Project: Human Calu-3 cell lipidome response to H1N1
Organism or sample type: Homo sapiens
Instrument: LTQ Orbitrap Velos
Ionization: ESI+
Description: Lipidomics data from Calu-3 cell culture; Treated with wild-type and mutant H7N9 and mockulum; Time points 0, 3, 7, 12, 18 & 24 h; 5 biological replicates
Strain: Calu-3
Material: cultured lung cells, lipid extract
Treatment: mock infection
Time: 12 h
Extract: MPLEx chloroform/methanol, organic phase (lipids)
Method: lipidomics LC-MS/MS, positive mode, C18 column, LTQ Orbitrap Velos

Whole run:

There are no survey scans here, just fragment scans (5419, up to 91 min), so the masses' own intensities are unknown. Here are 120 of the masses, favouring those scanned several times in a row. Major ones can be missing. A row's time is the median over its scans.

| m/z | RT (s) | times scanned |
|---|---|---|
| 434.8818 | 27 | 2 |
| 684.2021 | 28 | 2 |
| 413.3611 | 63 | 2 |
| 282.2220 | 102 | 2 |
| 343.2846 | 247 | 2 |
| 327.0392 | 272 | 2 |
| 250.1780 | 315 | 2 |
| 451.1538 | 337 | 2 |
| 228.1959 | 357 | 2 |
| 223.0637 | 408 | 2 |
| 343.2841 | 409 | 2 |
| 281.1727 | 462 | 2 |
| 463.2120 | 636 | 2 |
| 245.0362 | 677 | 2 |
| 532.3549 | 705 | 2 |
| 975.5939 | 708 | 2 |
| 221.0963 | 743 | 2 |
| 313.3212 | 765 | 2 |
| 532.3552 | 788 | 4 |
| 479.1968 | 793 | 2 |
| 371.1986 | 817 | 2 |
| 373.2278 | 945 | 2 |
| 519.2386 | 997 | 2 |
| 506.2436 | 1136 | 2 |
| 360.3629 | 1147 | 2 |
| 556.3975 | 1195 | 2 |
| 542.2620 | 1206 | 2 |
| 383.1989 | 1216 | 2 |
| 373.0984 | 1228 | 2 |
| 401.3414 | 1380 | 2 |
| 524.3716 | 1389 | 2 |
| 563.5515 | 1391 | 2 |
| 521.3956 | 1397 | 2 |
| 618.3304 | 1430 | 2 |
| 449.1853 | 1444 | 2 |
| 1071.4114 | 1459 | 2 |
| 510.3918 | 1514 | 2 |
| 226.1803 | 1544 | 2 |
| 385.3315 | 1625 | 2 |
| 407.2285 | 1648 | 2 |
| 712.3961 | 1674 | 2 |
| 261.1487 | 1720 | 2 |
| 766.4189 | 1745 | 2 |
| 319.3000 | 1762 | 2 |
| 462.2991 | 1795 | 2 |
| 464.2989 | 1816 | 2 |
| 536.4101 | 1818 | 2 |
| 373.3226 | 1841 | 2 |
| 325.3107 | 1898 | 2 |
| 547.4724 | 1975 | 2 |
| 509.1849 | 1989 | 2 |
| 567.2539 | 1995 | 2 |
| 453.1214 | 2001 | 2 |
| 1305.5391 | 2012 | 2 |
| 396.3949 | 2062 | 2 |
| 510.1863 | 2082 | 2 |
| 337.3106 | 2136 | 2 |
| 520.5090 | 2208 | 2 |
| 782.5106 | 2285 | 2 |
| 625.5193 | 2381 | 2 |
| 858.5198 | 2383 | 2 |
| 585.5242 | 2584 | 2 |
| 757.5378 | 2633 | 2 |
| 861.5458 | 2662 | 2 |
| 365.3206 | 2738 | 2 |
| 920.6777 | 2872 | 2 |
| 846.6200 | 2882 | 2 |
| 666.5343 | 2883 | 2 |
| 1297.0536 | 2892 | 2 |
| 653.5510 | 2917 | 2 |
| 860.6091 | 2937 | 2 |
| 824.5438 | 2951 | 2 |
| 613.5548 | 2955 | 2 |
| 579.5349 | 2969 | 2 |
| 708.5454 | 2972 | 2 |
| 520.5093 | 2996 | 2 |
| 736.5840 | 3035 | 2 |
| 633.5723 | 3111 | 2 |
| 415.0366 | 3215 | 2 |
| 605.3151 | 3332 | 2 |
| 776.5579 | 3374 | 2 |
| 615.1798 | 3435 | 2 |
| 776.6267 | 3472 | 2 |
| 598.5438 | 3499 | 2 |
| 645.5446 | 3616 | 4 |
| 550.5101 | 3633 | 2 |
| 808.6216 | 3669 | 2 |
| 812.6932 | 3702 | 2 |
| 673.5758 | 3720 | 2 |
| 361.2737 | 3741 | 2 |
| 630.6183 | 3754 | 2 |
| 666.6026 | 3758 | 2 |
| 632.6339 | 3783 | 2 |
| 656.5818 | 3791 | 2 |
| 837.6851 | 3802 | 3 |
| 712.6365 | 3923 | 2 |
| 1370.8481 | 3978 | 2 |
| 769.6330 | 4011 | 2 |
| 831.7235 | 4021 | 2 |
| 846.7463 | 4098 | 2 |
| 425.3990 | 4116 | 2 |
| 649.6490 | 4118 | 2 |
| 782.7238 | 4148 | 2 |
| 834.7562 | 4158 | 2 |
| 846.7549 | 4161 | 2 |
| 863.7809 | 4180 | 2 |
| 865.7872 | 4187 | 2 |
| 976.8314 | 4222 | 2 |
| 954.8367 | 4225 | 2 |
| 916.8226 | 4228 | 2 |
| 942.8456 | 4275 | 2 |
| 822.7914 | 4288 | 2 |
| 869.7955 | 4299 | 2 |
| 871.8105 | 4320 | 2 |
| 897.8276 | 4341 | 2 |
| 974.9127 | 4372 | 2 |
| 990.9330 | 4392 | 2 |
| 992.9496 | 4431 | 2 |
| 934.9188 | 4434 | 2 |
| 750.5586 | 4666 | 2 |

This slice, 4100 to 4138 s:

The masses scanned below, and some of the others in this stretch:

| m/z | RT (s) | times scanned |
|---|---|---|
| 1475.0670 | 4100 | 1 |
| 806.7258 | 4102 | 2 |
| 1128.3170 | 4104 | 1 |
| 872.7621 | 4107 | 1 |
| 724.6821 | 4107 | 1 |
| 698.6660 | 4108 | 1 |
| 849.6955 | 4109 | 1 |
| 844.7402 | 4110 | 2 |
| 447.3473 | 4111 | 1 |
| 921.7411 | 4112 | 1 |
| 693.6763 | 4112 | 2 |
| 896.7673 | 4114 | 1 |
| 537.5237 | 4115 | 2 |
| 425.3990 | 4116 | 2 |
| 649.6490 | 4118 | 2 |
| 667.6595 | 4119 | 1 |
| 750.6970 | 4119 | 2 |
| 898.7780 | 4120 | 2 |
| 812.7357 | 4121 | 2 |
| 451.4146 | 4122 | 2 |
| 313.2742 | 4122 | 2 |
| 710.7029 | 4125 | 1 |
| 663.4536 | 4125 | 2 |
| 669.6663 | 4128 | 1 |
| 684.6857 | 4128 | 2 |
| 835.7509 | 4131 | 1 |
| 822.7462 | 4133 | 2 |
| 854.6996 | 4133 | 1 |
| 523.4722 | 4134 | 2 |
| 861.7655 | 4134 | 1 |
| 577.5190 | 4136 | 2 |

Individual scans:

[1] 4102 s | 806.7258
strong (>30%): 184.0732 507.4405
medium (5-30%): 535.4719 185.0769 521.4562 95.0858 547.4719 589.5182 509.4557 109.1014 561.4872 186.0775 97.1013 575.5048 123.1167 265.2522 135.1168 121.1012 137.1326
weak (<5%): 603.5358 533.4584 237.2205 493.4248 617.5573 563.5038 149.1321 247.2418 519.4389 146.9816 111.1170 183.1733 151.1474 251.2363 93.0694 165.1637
[M+NH4]+ of TG 47:2, C50H92O6 (rule-based lipid annotation).
Assigned peaks: 95.0858 C7H11+; 97.1013 C7H13+; 109.1014 C8H13+; 121.1012 C9H13+; 123.1167 C9H15+; 135.1168 C10H15+; 137.1326 C10H17+; 237.2205 C16H29O+; 265.2522 C18H33O+; 493.4248 C31H57O4+; 507.4405 C32H59O4+; 509.4557 C32H61O4+; 521.4562 C33H61O4+; 533.4584 C34H61O4+; 535.4719 C34H63O4+; 547.4719 C35H63O4+; 561.4872 C36H65O4+; 575.5048 C37H67O4+; 589.5182 C38H69O4+; 603.5358 C39H71O4+

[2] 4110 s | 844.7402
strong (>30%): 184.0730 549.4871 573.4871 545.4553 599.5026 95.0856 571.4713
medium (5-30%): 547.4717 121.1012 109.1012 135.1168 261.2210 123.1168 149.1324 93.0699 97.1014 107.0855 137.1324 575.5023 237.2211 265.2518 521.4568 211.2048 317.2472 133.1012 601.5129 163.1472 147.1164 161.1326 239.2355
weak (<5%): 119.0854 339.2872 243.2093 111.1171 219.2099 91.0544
[M+NH4]+ of TG 50:4, C53H94O6 (rule-based lipid annotation). Sum composition; the individual chains are not resolved.
Assigned peaks: 91.0544 C7H7+; 93.0699 C7H9+; 95.0856 C7H11+; 97.1014 C7H13+; 107.0855 C8H11+; 109.1012 C8H13+; 111.1171 C8H15+; 119.0854 C9H11+; 121.1012 C9H13+; 123.1168 C9H15+; 133.1012 C10H13+; 135.1168 C10H15+; 137.1324 C10H17+; 147.1164 C11H15+; 149.1324 C11H17+; 161.1326 C12H17+; 163.1472 C12H19+; 211.2048 C14H27O+; 219.2099 C16H27+; 237.2211 C16H29O+; 261.2210 C18H29O+; 265.2518 C18H33O+; 317.2472 C21H33O2+; 521.4568 C33H61O4+; 545.4553 C35H61O4+; 547.4717 C35H63O4+; 549.4871 C35H65O4+; 571.4713 C37H63O4+; 573.4871 C37H65O4+; 575.5023 C37H67O4+; 599.5026 C39H67O4+

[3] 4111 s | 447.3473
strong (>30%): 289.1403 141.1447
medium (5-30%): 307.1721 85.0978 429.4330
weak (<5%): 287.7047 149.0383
Ion formula probably C28H47O4+. Much of the strong signal is not assigned to this ion.

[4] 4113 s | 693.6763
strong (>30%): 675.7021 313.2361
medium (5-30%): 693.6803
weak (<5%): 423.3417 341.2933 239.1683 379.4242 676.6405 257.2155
Ion formula probably C45H89O4+. This scan alone may not settle the call. Much of the strong signal is not assigned to this ion.

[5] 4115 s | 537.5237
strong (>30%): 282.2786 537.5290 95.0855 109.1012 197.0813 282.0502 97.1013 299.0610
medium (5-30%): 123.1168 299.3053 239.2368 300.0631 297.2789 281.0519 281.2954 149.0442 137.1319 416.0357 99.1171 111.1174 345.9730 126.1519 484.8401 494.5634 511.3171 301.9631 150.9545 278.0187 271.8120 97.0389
Low-mass fragments fit 137.1319 C10H17+, 123.1168 C9H15+, 111.1174 C8H15+, 109.1012 C8H13+, 99.1171 C7H15+, 97.1013 C7H13+, 97.0389 C4H5N2O+, 95.0855 C7H11+.

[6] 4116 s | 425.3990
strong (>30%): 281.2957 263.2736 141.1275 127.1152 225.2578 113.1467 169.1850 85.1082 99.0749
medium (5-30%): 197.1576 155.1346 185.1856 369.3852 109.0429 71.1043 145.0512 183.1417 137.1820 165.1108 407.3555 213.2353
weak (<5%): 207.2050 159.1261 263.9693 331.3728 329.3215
Ion formula probably C27H53O3+. Much of the strong signal is not assigned to this ion.

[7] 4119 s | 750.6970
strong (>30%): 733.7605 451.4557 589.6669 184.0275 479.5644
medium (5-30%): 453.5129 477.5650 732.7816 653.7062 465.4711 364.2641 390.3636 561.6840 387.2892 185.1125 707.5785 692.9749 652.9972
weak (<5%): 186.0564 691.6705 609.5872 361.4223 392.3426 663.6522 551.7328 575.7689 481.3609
Ion formula probably C47H92NO5+. This scan alone may not settle the call.

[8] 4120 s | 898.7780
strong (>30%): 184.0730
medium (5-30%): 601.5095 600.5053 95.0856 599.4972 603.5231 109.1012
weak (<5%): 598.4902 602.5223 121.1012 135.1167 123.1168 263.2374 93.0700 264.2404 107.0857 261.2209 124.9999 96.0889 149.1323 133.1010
Low-mass fragments fit 109.1012 C8H13+, 95.0856 C7H11+.

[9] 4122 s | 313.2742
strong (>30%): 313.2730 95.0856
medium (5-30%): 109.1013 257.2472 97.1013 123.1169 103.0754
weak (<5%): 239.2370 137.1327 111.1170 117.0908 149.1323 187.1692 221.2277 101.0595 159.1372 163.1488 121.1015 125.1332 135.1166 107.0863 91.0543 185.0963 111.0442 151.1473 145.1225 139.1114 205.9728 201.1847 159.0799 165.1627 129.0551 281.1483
Composition C19H37O3+; not identified further. Estimated probability 1.00.
Assigned peaks: 95.0856 C7H11+; 97.1013 C7H13+; 101.0595 C5H9O2+; 103.0754 C5H11O2+; 109.1013 C8H13+; 111.1170 C8H15+; 117.0908 C6H13O2+; 121.1015 C9H13+; 123.1169 C9H15+; 137.1327 C10H17+; 149.1323 C11H17+; 159.1372 C9H19O2+; 163.1488 C12H19+; 187.1692 C11H23O2+; 239.2370 C16H31O+; 257.2472 C16H33O2+; 313.2730 precursor

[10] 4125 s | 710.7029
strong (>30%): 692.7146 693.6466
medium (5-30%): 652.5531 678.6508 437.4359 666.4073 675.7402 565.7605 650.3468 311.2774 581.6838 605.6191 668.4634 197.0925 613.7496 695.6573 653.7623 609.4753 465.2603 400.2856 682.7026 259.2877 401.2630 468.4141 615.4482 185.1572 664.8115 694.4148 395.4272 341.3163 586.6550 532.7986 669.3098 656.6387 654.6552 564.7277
Ion formula probably C45H92NO4+. This scan alone may not settle the call.

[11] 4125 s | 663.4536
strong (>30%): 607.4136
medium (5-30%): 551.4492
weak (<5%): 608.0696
Composition C42H64O4P+; not identified further. This scan alone may not settle the call.

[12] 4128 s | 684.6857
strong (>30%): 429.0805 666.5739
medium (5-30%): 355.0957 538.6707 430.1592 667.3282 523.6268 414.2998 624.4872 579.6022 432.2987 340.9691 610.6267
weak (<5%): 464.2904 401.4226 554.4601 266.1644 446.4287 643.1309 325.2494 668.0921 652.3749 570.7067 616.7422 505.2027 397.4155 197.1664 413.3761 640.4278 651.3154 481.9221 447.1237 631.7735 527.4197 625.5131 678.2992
Likely siloxane background ion. This scan alone may not settle the call. Estimated probability 0.93.

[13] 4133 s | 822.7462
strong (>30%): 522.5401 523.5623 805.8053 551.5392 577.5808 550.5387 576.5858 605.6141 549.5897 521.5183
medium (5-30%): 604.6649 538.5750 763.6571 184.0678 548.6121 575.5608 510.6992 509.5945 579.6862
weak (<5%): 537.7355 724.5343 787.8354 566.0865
Ion formula probably C51H98NO6+. What was isolated is the M+2 isotope of that ion.

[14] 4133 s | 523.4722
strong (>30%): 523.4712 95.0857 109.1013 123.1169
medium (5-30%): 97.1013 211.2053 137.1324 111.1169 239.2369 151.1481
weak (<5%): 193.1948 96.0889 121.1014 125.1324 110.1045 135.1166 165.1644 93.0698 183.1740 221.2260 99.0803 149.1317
Composition C33H63O4+; not identified further. Estimated probability 0.96.
Assigned peaks: 95.0857 C7H11+; 97.1013 C7H13+; 109.1013 C8H13+; 111.1169 C8H15+; 121.1014 C9H13+; 123.1169 C9H15+; 125.1324 C9H17+; 137.1324 C10H17+; 151.1481 C11H19+; 193.1948 C14H25+; 211.2053 C14H27O+; 239.2369 C16H31O+; 523.4712 precursor

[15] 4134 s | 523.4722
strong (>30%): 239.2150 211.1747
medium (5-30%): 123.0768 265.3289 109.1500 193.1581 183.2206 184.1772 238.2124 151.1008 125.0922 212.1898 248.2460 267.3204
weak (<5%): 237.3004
Composition C33H63O4+; not identified further. This scan alone may not settle the call.

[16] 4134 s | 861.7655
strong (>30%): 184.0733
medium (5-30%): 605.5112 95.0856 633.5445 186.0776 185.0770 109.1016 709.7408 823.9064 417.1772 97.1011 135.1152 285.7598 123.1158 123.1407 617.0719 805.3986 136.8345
Low-mass fragments fit 109.1016 C8H13+, 97.1011 C7H13+, 95.0856 C7H11+.

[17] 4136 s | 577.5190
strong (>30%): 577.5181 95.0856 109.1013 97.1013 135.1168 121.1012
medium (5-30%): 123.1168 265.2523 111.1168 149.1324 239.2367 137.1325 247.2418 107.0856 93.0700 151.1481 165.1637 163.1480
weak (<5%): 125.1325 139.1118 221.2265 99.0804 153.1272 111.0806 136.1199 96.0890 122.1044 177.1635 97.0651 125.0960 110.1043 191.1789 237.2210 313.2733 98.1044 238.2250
Composition C37H69O4+; not identified further. Estimated probability 1.00.
Assigned peaks: 93.0700 C7H9+; 95.0856 C7H11+; 97.1013 C7H13+; 99.0804 C6H11O+; 107.0856 C8H11+; 109.1013 C8H13+; 111.1168 C8H15+; 121.1012 C9H13+; 123.1168 C9H15+; 125.1325 C9H17+; 135.1168 C10H15+; 137.1325 C10H17+; 139.1118 C9H15O+; 149.1324 C11H17+; 151.1481 C11H19+; 153.1272 C10H17O+; 163.1480 C12H19+; 165.1637 C12H21+; 221.2265 C16H29+; 239.2367 C16H31O+; 247.2418 C18H31+; 265.2523 C18H33O+; 577.5181 precursor

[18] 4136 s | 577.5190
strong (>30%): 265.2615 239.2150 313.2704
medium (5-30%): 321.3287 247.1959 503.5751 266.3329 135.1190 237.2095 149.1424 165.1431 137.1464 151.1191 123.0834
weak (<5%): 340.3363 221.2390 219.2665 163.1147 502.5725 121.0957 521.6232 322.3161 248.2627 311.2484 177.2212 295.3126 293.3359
Ion formula probably C37H69O4+.

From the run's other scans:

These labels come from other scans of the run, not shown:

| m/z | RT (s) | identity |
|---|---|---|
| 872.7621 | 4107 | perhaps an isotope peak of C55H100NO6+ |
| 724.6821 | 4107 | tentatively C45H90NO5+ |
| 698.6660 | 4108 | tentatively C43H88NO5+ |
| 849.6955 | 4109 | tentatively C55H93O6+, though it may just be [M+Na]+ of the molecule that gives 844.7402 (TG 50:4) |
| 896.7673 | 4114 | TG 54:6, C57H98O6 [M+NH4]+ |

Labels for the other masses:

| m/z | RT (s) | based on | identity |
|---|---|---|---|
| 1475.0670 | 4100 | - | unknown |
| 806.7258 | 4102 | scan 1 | TG 47:2, C50H92O6 [M+NH4]+ |
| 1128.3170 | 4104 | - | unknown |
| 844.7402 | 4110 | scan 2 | TG 50:4, C53H94O6 [M+NH4]+ |
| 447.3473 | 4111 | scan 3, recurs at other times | tentatively C28H47O4+ (the spectrum may be mixed) (perhaps background, or a peak's tail) |
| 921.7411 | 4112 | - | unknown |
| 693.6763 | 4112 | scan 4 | tentatively C45H89O4+ (the spectrum may be mixed) |
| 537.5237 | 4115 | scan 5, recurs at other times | unknown (perhaps background, or a peak's tail) |
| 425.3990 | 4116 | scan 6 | tentatively C27H53O3+ (the spectrum may be mixed) |
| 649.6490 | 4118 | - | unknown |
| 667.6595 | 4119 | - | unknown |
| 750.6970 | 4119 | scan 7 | tentatively C47H92NO5+ |
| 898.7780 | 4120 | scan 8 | unknown |
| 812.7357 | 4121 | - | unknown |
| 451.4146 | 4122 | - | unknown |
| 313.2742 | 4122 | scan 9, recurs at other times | C19H37O3+ (perhaps background, or a peak's tail) |
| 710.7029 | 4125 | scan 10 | tentatively C45H92NO4+ |
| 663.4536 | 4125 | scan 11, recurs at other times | probably C42H64O4P+ (perhaps background, or a peak's tail) |
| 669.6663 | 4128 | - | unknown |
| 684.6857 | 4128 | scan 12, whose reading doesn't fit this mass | unknown |
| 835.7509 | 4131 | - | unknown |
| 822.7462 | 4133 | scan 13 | perhaps an isotope peak of C51H98NO6+ |
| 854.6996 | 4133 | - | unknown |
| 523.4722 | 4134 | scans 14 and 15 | C33H63O4+ |
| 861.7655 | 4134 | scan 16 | unknown |
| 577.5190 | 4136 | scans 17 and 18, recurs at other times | C37H69O4+ (perhaps background, or a peak's tail) |